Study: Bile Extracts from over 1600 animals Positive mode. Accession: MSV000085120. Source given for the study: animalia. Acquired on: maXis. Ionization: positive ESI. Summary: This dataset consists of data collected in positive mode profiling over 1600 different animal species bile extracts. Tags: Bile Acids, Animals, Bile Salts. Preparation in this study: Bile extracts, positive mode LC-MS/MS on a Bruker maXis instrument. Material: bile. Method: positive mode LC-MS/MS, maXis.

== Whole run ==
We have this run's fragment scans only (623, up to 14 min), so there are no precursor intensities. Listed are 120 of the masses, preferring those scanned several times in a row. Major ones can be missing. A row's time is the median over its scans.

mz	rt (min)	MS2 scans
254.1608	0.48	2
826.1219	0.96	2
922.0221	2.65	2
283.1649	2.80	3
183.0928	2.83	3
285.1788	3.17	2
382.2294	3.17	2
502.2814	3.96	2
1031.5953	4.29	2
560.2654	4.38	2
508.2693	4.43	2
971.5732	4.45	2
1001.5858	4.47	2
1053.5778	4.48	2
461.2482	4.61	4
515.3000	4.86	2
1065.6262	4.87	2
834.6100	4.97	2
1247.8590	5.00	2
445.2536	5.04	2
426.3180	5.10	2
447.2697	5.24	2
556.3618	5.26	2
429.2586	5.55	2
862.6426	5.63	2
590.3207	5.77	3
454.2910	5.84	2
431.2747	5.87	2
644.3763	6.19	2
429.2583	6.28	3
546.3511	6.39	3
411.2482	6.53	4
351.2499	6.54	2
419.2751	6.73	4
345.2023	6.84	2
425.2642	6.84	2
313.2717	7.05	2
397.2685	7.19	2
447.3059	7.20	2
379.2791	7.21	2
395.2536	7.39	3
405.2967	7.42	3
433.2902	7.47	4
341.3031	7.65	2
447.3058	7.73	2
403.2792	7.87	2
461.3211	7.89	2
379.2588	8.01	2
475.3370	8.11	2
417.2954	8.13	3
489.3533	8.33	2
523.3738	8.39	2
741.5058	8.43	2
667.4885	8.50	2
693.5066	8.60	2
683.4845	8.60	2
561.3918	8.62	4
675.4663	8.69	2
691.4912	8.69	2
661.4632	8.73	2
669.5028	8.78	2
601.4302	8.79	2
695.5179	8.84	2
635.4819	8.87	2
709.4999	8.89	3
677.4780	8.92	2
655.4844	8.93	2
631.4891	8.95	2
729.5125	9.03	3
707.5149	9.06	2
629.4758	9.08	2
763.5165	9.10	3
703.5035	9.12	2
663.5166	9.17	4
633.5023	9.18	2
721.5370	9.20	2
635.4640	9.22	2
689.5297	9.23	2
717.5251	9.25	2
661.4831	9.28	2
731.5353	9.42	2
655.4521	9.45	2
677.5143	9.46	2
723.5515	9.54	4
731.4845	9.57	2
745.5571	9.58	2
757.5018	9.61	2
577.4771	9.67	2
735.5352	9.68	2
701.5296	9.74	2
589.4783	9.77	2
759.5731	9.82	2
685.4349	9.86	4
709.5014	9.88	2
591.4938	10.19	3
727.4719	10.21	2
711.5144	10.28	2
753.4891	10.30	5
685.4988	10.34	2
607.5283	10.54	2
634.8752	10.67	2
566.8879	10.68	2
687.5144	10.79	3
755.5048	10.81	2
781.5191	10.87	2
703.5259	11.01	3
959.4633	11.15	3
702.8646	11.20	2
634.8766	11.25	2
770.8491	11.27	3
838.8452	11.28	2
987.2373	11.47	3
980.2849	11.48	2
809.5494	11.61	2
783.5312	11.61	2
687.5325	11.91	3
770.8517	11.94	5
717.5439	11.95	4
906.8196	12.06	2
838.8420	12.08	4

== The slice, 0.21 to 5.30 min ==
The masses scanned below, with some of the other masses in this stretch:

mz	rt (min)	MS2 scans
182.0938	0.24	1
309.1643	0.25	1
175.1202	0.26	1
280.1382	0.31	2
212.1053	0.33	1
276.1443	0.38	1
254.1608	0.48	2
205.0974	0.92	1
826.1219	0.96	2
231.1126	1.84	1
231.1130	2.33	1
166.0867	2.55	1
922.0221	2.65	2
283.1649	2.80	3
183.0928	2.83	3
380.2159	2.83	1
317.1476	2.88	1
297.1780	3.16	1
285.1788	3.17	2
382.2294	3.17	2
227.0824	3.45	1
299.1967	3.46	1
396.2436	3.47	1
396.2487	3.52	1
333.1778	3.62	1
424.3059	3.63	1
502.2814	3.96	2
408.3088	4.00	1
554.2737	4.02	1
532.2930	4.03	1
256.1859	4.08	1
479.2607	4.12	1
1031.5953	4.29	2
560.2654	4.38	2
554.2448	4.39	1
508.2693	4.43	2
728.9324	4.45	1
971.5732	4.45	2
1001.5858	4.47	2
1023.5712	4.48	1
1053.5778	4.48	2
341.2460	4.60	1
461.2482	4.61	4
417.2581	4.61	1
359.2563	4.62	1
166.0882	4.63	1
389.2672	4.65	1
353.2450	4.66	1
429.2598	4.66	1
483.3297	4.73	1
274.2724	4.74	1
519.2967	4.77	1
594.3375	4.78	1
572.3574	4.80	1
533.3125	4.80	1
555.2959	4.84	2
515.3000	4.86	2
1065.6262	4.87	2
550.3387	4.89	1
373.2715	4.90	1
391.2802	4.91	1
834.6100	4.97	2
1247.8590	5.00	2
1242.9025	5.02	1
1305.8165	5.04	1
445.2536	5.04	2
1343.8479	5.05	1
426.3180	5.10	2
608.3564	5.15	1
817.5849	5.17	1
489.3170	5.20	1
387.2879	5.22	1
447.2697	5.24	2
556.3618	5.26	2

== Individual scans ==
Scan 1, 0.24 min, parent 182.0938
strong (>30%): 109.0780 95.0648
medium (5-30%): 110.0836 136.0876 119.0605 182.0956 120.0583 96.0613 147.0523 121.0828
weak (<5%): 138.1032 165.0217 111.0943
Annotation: Likely formula C8H11N3O2 ([M+H]+, ion C8H12N3O2+). (p = 0.95). Likely class: Carboxylic acids and derivatives.
Annotated peaks:
  109.0780 C6H9N2+ loss of C2H3NO2
  119.0605 C7H7N2+ loss of CH5NO2
  136.0876 C7H10N3+ loss of CH2O2
  138.1032 C7H12N3+ loss of CO2
Possible structures for C8H11N3O2 [M+H]+ (probability):
  CC1NC(C(=O)O)Cc2[nH]cnc21 0.36
  CC1(C(=O)O)Cc2nc[nH]c2CN1 0.10
  CC1(C(=O)O)NCCc2[nH]cnc21 0.04
  Cn1cnc2c1CC(C(=O)O)NC2 0.03
  other 0.47

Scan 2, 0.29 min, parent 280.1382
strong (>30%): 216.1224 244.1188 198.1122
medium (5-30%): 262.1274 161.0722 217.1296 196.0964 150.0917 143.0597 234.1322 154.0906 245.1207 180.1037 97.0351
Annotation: Likely formula C11H21NO7 ([M+H]+, ion C11H22NO7+). (p = 0.97). Likely class: Carboxylic acids and derivatives.
Annotated peaks:
  150.0917 C9H12NO+
  180.1037 C10H14NO2+
  196.0964 C10H14NO3+
  198.1122 C10H16NO3+
  216.1224 C10H18NO4+ loss of CH2O2 + H2O
  234.1322 C10H20NO5+ loss of CH2O2
  244.1188 C11H18NO5+ loss of 2 H2O
  262.1274 C11H20NO6+ loss of H2O
Possible structures for C11H21NO7 [M+H]+ (probability):
  CC(C)C(NCC(=O)C(O)C(O)C(O)CO)C(=O)O 0.22
  N-(1-Deoxy-1-fructosyl)valine, CC(C)C(NCC1(O)OC(CO)C(O)C1O)C(=O)O 0.20
  N-(1-deoxy-fructopyranos-1-yl)-valine betaine, CC(C)C(NCC1(O)OCC(O)C(O)C1O)C(=O)O 0.19
  CC(C)C(NC(C=O)C(O)C(O)C(O)CO)C(=O)O 0.08
  other 0.31

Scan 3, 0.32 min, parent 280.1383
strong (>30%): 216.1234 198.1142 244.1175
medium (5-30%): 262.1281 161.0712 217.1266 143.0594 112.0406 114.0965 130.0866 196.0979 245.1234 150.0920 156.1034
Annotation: Likely formula C11H21NO7 ([M+H]+, ion C11H22NO7+). (p = 0.97). Likely class: Carboxylic acids and derivatives.
Annotated peaks:
  112.0406 C5H6NO2+
  130.0866 C6H12NO2+
  150.0920 C9H12NO+
  156.1034 C8H14NO2+
  196.0979 C10H14NO3+
  198.1142 C10H16NO3+
  216.1234 C10H18NO4+ loss of CH2O2 + H2O
  244.1175 C11H18NO5+ loss of 2 H2O
  262.1281 C11H20NO6+ loss of H2O
Possible structures for C11H21NO7 [M+H]+ (probability):
  CC(C)C(NCC(=O)C(O)C(O)C(O)CO)C(=O)O 0.22
  N-(1-Deoxy-1-fructosyl)valine, CC(C)C(NCC1(O)OC(CO)C(O)C1O)C(=O)O 0.20
  N-(1-deoxy-fructopyranos-1-yl)-valine betaine, CC(C)C(NCC1(O)OCC(O)C(O)C1O)C(=O)O 0.19
  CC(C)C(NC(C=O)C(O)C(O)C(O)CO)C(=O)O 0.08
  other 0.31

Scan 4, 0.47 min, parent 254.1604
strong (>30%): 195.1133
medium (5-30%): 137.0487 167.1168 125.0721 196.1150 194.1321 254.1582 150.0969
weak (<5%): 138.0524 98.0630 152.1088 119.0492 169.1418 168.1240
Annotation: Likely formula C11H19N5O2 ([M+H]+, ion C11H20N5O2+). (p = 0.94). Likely class: Carboxylic acids and derivatives.
Annotated peaks:
  119.0492 C8H7O+
  125.0721 C6H9N2O+
  152.1088 C9H14NO+
  195.1133 C10H15N2O2+ loss of CH5N3
Possible structures for C11H19N5O2 [M+H]+ (probability):
  Verpacamide A, NC(N)=NCCCC1NC(=O)C2CCCN2C1=O 0.51
  other 0.49

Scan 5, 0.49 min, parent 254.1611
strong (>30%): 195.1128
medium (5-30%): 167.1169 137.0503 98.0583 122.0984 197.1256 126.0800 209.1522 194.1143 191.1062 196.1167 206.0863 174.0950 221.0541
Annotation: [M+H]+ of C11H19N5O2; a weak lead is Verpacamide A, NC(N)=NCCCC1NC(=O)C2CCCN2C1=O or something close to it. This scan alone may not settle the call. (p = 0.57).
Annotated peaks:
  122.0984 C8H12N+
  195.1128 C10H15N2O2+ loss of CH5N3

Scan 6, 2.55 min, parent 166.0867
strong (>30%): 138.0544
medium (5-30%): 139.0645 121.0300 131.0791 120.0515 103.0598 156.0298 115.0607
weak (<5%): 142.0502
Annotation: Tentative composition C9H12NO2+. This scan alone may not settle the call. (p = 0.69).
Annotated peaks:
  121.0300 C7H5O2+ loss of C2H7N
  138.0544 C7H8NO2+ loss of C2H4
Possible structures for C9H11NO2 [M+H]+ (probability):
  Phenylalanine, NC(Cc1ccccc1)C(=O)O 0.09
  Atrolactamide, CC(O)(C(N)=O)c1ccccc1 0.03
  other 0.88

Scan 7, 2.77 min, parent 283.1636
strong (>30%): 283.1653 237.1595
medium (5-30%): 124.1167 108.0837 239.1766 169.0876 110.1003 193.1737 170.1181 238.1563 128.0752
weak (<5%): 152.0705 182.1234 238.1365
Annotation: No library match. Formula: undetermined. Mass differences fit CO2 to 239.1766, CH2O2 to 237.1595.

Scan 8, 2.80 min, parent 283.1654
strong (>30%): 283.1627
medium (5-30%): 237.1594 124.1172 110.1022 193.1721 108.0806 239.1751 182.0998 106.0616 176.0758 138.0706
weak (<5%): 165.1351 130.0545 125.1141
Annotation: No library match. Formula: undetermined. Mass differences fit CO2 to 239.1751, CH2O2 to 237.1594.

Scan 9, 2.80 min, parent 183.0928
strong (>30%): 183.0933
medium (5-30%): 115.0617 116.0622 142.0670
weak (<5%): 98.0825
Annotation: Tentative composition C12H11N2+. This scan alone may not settle the call.

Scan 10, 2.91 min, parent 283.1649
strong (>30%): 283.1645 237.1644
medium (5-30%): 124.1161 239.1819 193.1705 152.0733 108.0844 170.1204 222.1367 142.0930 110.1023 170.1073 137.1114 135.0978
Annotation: Tentative composition C14H23N2O4+. This ion alone may not settle the call.

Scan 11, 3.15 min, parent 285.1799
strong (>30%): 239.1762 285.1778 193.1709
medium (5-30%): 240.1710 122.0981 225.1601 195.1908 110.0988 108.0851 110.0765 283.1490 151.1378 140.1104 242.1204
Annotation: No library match. Candidate ion formulas, none certain: C14H25N2O4+ 0.68. The first would be C14H24N2O4 as [M+H]+. If C14H25N2O4+: assigned product ions: 239.1762 C13H23N2O2+, 225.1601 C12H21N2O2+, 193.1709 C12H21N2+, 122.0981 C8H12N+. Mass differences fit CH2O2 to 239.1762, C2H4O2 to 225.1601.

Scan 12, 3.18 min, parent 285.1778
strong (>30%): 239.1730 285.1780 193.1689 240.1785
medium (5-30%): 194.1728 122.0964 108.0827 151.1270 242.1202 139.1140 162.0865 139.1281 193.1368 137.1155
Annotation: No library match. Formula: undetermined. Mass differences fit CH2O2 to 239.1730. Small ions: 139.1140 C9H15O+, 108.0827 C7H10N+.

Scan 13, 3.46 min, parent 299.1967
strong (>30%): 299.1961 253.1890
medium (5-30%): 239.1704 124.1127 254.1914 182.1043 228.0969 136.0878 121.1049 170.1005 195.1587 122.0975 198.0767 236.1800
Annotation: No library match. Candidate ion formulas, none certain: C15H27N2O4+ 0.74. The first would be C15H26N2O4 as [M+H]+. If C15H27N2O4+: assigned product ions: 253.1890 C14H25N2O2+, 198.0767 C9H12NO4+, 124.1127 C8H14N+, 122.0975 C8H12N+.

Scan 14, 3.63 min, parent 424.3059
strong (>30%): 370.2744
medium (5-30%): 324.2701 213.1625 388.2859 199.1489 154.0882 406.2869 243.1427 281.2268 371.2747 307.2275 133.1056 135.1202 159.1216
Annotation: Tentative composition C24H42NO5+. (p = 0.86). Likely class: Steroids and steroid derivatives.
Annotated peaks:
  154.0882 C8H12NO2+
  199.1489 C15H19+
  213.1625 C16H21+
  281.2268 C21H29+
  307.2275 C19H31O3+
  324.2701 C23H34N+
  370.2744 C24H36NO2+ loss of 3 H2O
  388.2859 C24H38NO3+ loss of 2 H2O

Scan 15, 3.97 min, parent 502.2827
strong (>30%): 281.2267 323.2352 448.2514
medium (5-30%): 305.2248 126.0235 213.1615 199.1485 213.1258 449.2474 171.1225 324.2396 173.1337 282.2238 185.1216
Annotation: [M+H]+ of C25H43NO7S; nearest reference C1C2C(C(O)CC3CC(O)CCC32C)C2CCC(C(C)CC(=O)NCCS(=O)(=O)O)C2(C)C1O, or a close isomer.
Annotated peaks:
  126.0235 C2H8NO3S+
  173.1337 C13H17+
  199.1485 C15H19+
  213.1258 C15H17O+
  282.2238 C17H32NS+
  305.2248 C23H29+
  323.2352 C23H31O+
  448.2514 C25H38NO4S+ loss of 3 H2O

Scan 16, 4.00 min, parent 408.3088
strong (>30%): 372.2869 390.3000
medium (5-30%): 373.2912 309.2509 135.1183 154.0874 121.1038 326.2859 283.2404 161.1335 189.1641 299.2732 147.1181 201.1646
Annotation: Likely formula C24H41NO4 ([M+H]+, ion C24H42NO4+). (p = 0.95). Likely class: Steroids and steroid derivatives.
Annotated peaks:
  135.1183 C10H15+
  147.1181 C11H15+
  154.0874 C8H12NO2+
  161.1335 C12H17+
  189.1641 C14H21+
  201.1646 C15H21+
  283.2404 C21H31+
  299.2732 C22H35+
  326.2859 C23H36N+
  372.2869 C24H38NO2+ loss of 2 H2O
  390.3000 C24H40NO3+ loss of H2O
Possible structures for C24H41NO4 [M+H]+ (probability):
  CC(CC(N)C(=O)O)C1CCC2C3CCC4CC(O)CCC4(C)C3CC(O)C12C (in silico) 0.05
  CC(CC(N)C(=O)O)C1CCC2C3C(O)CC4CCCCC4(C)C3CC(O)C12C 0.04
  CC(CC(N)C(=O)O)C1CCC2C3C(O)CC4CC(O)CCC4(C)C3CCC12C (in silico) 0.04
  other 0.87

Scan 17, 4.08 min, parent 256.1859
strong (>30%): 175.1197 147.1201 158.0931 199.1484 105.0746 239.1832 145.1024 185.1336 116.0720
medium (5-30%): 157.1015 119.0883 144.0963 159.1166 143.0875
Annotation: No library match. Formula: undetermined.

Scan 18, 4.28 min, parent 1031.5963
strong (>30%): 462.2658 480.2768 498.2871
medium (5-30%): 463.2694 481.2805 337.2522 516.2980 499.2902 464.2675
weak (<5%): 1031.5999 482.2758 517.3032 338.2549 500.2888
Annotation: Composition C52H91N2O14S2+; not identified further. (p = 1.00) Likely class: Steroids and steroid derivatives.

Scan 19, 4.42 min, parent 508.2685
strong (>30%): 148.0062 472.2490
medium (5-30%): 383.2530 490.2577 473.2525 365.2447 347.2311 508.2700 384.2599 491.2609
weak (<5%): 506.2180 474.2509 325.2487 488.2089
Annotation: Level 3: related to the [M+Na]+ ion of Taurodeoxycholic acid, CC(CCC(=O)NCCS(=O)(=O)O)C1CCC2C3CCC4CC(O)CCC4(C)C3CC(O)C12C, with -CH2 (-14.0157 Da). Ion C25H43NNaO6S+, neutral C25H43NO6S. Probably one CH2 fewer (demethylated form or lower homolog); the site is not known. The scaffold is a hypothesis.
Annotated peaks:
  325.2487 C21H34NaO+
  383.2530 C23H36NaO3+
  490.2577 C25H41NNaO5S+ loss of H2O
  508.2700 precursor

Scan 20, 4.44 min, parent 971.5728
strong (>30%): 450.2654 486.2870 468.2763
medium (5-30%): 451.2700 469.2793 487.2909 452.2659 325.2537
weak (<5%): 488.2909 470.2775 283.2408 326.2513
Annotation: Appears at about the same time as scan 19, and the two masses fit one molecule, C25H43NO6S, as [M+Na]+ there and [2M+H]+ here. The ion is then C50H87N2O12S2+.

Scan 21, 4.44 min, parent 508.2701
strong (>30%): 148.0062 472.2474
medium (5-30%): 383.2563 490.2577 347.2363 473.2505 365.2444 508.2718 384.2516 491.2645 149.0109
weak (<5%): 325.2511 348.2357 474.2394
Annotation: Likely formula C25H43NO6S ([M+Na]+, ion C25H43NNaO6S+). (p = 0.95). Likely class: Steroids and steroid derivatives.
Annotated peaks:
  490.2577 C25H41NNaO5S+ loss of H2O
  508.2718 precursor
Possible structures for C25H43NO6S [M+Na]+ (probability):
  CC(CC(=O)NCCS(=O)(=O)O)C1CCC2C3CCC4CC(O)CCC4(C)C3CC(O)C12C (in silico) 0.08
  CC(CC(=O)NCCS(=O)(=O)O)C1CCC2C1C(C)CC1C2C(O)CC2CC(O)CCC21C 0.03
  other 0.89

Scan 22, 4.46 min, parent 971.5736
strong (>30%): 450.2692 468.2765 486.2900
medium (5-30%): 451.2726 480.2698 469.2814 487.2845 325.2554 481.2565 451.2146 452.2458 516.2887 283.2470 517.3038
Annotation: Appears at about the same time as scan 19, and together they fit one molecule, C25H43NO6S, as [M+Na]+ there and [2M+H]+ here. The ion is then C50H87N2O12S2+.
Annotated peaks:
  283.2470 C18H35S+

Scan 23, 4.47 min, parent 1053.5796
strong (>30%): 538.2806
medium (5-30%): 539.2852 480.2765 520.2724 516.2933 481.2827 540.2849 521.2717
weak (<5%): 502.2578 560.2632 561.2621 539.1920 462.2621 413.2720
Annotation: Composition C52H90N2NaO14S2+; not identified further. Much of the strong signal is not assigned to this ion.

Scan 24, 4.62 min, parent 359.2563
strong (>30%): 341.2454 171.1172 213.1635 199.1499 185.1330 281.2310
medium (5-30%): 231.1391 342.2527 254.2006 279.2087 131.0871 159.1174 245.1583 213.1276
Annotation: C23H38O5, [M+H-2H2O]+, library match (level 2). SMILES CC12CCC(O)CC1CC(O)C1C2CC(O)C2(C)C(C(C)CC(=O)O)CCC12.
Annotated peaks:
  131.0871 C10H11+
  159.1174 C12H15+
  171.1172 C13H15+
  185.1330 C14H17+
  199.1499 C15H19+
  213.1276 C15H17O+
  213.1635 C16H21+
  231.1391 C15H19O2+
  279.2087 C21H27+
  341.2454 C23H33O2+ loss of H2O

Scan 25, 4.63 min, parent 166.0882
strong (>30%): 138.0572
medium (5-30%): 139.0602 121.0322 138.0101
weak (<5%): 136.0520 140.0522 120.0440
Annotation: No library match. Candidate ion formulas, none certain: C6H16NO2S+ 0.29. Mass differences fit C2H4 to 138.0572, C2H7N to 121.0322.

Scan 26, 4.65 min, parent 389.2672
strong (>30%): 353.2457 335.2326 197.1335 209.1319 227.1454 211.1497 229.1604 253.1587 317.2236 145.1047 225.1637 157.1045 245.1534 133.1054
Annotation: Likely 7-Ketodeoxycholic acid, CC(CCC(=O)O)C1CCC2C3C(=O)CC4CC(O)CCC4(C)C3CC(O)C12C (C24H38O5, [M+H-H2O]+). (p = 0.73). Likely class: Steroids and steroid derivatives.
Annotated peaks:
  197.1335 C15H17+
  209.1319 C16H17+
  211.1497 C16H19+
  225.1637 C17H21+
  227.1454 C16H19O+
  229.1604 C16H21O+
  245.1534 C16H21O2+
  317.2236 C24H29+
  353.2457 C24H33O2+ loss of 2 H2O
Possible structures (probability):
  7-Ketodeoxycholic acid, CC(CCC(=O)O)C1CCC2C3C(=O)CC4CC(O)CCC4(C)C3CC(O)C12C as [M+H-H2O]+ 0.73
  9(11),(5beta)-Cholenic acid-3alpha-ol-12-one, CC(CCC(=O)O)C1CCC2C3CCC4CC(O)CCC4(C)C3=CC(=O)C12C as [M+H]+ 0.04
  other 0.23

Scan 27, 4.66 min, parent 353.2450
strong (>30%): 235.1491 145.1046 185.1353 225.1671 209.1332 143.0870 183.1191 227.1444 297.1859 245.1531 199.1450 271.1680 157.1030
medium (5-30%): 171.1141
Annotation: Composition C24H33O2+; not identified further. (p = 1.00). Likely class: Steroids and steroid derivatives.
Annotated peaks:
  143.0870 C11H11+
  157.1030 C12H13+
  183.1191 C14H15+
  209.1332 C16H17+
  225.1671 C17H21+
  227.1444 C16H19O+
  235.1491 C18H19+
  245.1531 C16H21O2+
  271.1680 C18H23O2+ loss of C6H10
  297.1859 C20H25O2+ loss of C4H8

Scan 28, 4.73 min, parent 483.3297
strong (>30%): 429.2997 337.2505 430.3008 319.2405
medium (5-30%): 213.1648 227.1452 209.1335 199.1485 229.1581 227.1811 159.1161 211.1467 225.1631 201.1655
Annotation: Likely formula C27H46O7 ([M+H]+, ion C27H47O7+). (p = 0.96). Likely class: Steroids and steroid derivatives.
Annotated peaks:
  159.1161 C12H15+
  199.1485 C15H19+
  201.1655 C15H21+
  209.1335 C16H17+
  211.1467 C16H19+
  213.1648 C16H21+
  225.1631 C17H21+
  227.1452 C16H19O+
  227.1811 C17H23+
  229.1581 C16H21O+
  319.2405 C24H31+
  337.2505 C24H33O+
  429.2997 C27H41O4+ loss of 3 H2O
Possible structures for C27H46O7 [M+H]+ (probability):
  CC(CCC(=O)OCC(O)CO)C1CCC2C3C(O)CC4CC(O)CCC4(C)C3CC(O)C12C (in silico) 0.15
  CC(CCC(=O)OC(CO)CO)C1CCC2C3C(O)CC4CC(O)CCC4(C)C3CC(O)C12C (in silico) 0.05
  other 0.80

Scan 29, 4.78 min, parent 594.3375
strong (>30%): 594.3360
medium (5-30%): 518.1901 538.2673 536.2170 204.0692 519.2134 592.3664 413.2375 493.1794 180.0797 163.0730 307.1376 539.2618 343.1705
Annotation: Composition C33H49NNaO7+; not identified further. This scan alone may not settle the call.

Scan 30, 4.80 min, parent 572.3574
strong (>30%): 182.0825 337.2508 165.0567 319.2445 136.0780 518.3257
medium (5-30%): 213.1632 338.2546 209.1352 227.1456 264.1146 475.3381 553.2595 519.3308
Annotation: Tentative: Tyr-CA (C33H49NO7, [M+H]+), CC(CCC(=O)NC(Cc1ccc(O)cc1)C(=O)O)C1CCC2C3C(O)CC4CC(O)CCC4(C)C3CC(O)C12C, or a close isomer.
Annotated peaks:
  165.0567 C9H9O3+
  182.0825 C9H12NO3+
  209.1352 C16H17+
  213.1632 C16H21+
  227.1456 C16H19O+
  319.2445 C24H31+
  337.2508 C24H33O+
  518.3257 C33H44NO4+ loss of 3 H2O

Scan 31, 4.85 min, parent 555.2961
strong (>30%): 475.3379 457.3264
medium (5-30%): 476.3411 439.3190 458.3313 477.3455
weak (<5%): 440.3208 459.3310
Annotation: Likely formula C27H48O8S ([M+Na]+, ion C27H48NaO8S+). (p = 0.99). Likely class: Steroids and steroid derivatives.
Annotated peaks:
  439.3190 C24H48NaO3S+
  457.3264 C27H46NaO4+ loss of H2O4S
  475.3379 C27H48NaO5+ loss of SO3

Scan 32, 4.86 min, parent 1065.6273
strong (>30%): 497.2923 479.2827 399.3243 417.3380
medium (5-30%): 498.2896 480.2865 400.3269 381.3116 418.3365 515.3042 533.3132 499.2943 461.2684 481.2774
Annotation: Composition C54H97O16S2+; not identified further. (p = 1.00). Likely class: Steroids and steroid derivatives.
Annotated peaks:
  399.3243 C27H43O2+
Possible structures for C27H48O8S [2M+H]+ (probability):
  5b-Cyprinol sulfate, CC(CCCC(CO)COS(=O)(=O)O)C1CCC2C3C(O)CC4CC(O)CCC4(C)C3CC(O)C12C 0.24
  CC(CCCC(CO)COS(=O)(=O)O)C1CCC2C3C(O)CC4CC(O)CCC4(C)C3C(O)CC12C 0.07
  CC(CCCC(C)(O)COS(=O)(=O)O)C1CCC2C3C(O)CC4CC(O)CCC4(C)C3CC(O)C12C 0.03
  other 0.66

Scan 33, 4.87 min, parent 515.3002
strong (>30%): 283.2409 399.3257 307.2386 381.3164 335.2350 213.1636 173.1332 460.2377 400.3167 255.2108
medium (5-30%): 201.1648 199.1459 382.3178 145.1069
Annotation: Tentative composition C27H47O7S+. (p = 0.89). Likely class: Steroids and steroid derivatives. This scan alone may not settle the call.
Annotated peaks:
  173.1332 C13H17+
  201.1648 C15H21+
  213.1636 C16H21+
  255.2108 C19H27+
  283.2409 C21H31+
  335.2350 C24H31O+
  381.3164 C24H45OS+
  399.3257 C24H47O2S+

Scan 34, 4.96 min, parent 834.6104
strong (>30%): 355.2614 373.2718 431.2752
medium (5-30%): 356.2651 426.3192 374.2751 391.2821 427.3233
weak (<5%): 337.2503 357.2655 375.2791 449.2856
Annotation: Composition C48H84NO10+; not identified further. (p = 0.97). Likely class: Steroids and steroid derivatives.
Annotated peaks:
  337.2503 C24H33O+
  355.2614 C24H35O2+
  373.2718 C24H37O3+
  391.2821 C24H39O4+
  431.2752 C33H35+

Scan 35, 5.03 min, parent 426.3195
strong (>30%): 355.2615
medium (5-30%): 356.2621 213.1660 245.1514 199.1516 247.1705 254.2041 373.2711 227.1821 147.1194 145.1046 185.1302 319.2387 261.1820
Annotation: Composition C24H44NO5+; not identified further. (p = 1.00). Likely class: Steroids and steroid derivatives.
Annotated peaks:
  213.1660 C16H21+
  227.1821 C17H23+
  355.2615 C24H35O2+
  373.2711 C24H37O3+ loss of 2 H2O + NH3

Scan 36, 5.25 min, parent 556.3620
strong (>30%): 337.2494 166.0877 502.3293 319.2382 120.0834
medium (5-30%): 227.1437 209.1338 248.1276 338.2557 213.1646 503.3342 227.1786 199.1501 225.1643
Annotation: [M+H]+ of Phe-CA (C33H49NO6); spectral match. CC(CCC(=O)NC(Cc1ccccc1)C(=O)O)C1CCC2C3C(O)CC4CC(O)CCC4(C)C3CC(O)C12C.
Annotated peaks:
  166.0877 C9H12NO2+ (*NC(Cc1ccccc1)C(=O)O)
  199.1501 C15H19+
  209.1338 C16H17+
  213.1646 C16H21+
  225.1643 C17H21+
  227.1437 C16H19O+
  227.1786 C17H23+
  248.1276 C14H18NO3+ (*C(C)CCC(=O)NC(Cc1ccccc1)C(=O)O)
  502.3293 C33H44NO3+ loss of 3 H2O

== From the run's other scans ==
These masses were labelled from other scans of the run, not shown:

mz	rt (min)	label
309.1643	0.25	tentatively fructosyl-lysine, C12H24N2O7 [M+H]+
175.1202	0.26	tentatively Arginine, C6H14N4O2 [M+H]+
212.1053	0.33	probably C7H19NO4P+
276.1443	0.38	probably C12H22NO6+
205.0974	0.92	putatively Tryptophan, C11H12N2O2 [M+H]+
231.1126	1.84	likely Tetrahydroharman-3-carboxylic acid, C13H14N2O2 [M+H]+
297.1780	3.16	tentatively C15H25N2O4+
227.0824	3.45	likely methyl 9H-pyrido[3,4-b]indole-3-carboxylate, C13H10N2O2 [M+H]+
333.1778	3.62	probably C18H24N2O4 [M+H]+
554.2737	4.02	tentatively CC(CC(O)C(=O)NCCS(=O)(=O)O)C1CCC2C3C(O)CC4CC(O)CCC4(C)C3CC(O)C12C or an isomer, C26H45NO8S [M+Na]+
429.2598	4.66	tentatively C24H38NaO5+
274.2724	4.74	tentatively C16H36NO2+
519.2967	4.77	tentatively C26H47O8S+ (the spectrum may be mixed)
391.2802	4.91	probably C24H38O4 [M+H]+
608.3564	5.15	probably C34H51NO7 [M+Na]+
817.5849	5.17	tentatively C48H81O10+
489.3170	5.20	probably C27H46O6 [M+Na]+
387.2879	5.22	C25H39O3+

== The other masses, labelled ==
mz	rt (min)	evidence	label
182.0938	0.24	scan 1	probably C8H11N3O2 [M+H]+
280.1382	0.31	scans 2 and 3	probably C11H21NO7 [M+H]+
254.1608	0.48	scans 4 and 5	tentatively Verpacamide A or an isomer, C11H19N5O2 [M+H]+
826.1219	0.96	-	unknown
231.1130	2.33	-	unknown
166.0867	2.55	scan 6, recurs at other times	tentatively C9H12NO2+ (perhaps background, or a peak's tail)
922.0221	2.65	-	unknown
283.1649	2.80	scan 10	tentatively C14H23N2O4+
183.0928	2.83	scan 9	tentatively C12H11N2+
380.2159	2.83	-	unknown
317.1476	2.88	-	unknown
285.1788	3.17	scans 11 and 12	unknown
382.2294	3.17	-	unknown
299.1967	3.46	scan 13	unknown
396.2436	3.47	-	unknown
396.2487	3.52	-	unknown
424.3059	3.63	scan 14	tentatively C24H42NO5+
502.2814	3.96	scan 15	tentatively CC(CC(=O)NCCS(=O)(=O)O)C1CCC2C3C(O)CC4CC(O)CCC4(C)C3CC(O)C12C or an isomer, C25H43NO7S [M+H]+
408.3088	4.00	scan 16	probably C24H41NO4 [M+H]+
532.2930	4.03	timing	probably [M+H]+ of the molecule that gives 554.2737 (C26H45NO8S)
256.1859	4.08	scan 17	unknown
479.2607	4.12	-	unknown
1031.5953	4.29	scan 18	C52H91N2O14S2+
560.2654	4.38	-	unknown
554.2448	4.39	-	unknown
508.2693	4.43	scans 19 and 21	probably C25H43NO6S [M+Na]+
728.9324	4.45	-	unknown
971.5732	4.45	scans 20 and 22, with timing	probably [2M+H]+ of the molecule that gives 508.2693 (C25H43NO6S)
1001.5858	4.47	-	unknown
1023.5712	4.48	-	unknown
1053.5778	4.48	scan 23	probably C52H90N2NaO14S2+ (the spectrum may be mixed)
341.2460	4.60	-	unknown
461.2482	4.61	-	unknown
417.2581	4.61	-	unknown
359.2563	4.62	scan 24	putatively CC(CC(=O)O)C1CCC2C3C(O)CC4CC(O)CCC4(C)C3CC(O)C12C, C23H38O5 [M+H-2H2O]+
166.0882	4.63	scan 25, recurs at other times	unknown (perhaps background, or a peak's tail)
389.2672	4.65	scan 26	likely 7-Ketodeoxycholic acid, C24H38O5 [M+H-H2O]+
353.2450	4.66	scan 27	C24H33O2+
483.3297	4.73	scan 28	probably C27H46O7 [M+H]+
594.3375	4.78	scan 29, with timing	probably [M+Na]+ of the molecule that gives 572.3574 (tentatively Tyr-CA or an isomer)
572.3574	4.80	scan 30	tentatively Tyr-CA or an isomer, C33H49NO7 [M+H]+
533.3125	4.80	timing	probably [M+H]+ of the molecule that gives 555.2959 (C27H48O8S)
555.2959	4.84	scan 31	probably C27H48O8S [M+Na]+
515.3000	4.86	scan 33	tentatively C27H47O7S+
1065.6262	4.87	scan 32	C54H97O16S2+
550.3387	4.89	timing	probably [M+NH4]+ of the molecule that gives 555.2959 (C27H48O8S)
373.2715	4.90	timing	probably [M+H-H2O]+ of the molecule that gives 391.2802 (C24H38O4)
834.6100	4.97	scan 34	C48H84NO10+
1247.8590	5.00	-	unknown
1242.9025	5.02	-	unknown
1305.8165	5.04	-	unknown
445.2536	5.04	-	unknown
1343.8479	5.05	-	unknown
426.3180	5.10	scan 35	C24H44NO5+
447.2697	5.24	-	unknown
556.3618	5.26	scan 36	putatively Phe-CA, C33H49NO6 [M+H]+

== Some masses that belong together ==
- At 4.02 min, 2 masses probably come from one molecule, tentatively CC(CC(O)C(=O)NCCS(=O)(=O)O)C1CCC2C3C(O)CC4CC(O)CCC4(C)C3CC(O)C12C or an isomer (C26H45NO8S): 554.2737 [M+Na]+ and 532.2930 [M+H]+.
- At 4.43 min, 2 masses probably come from one molecule, C25H43NO6S: 508.2693 [M+Na]+ and 971.5732 [2M+H]+.
- At 4.80 min, 2 masses probably come from one molecule, tentatively Tyr-CA or an isomer (C33H49NO7): 572.3574 [M+H]+ and 594.3375 [M+Na]+.
- At 4.84 min, 3 masses probably come from one molecule, C27H48O8S: 555.2959 [M+Na]+, 533.3125 [M+H]+ and 550.3387 [M+NH4]+.
- At 4.91 min, 2 masses probably come from one molecule, C24H38O4: 391.2802 [M+H]+ and 373.2715 [M+H-H2O]+.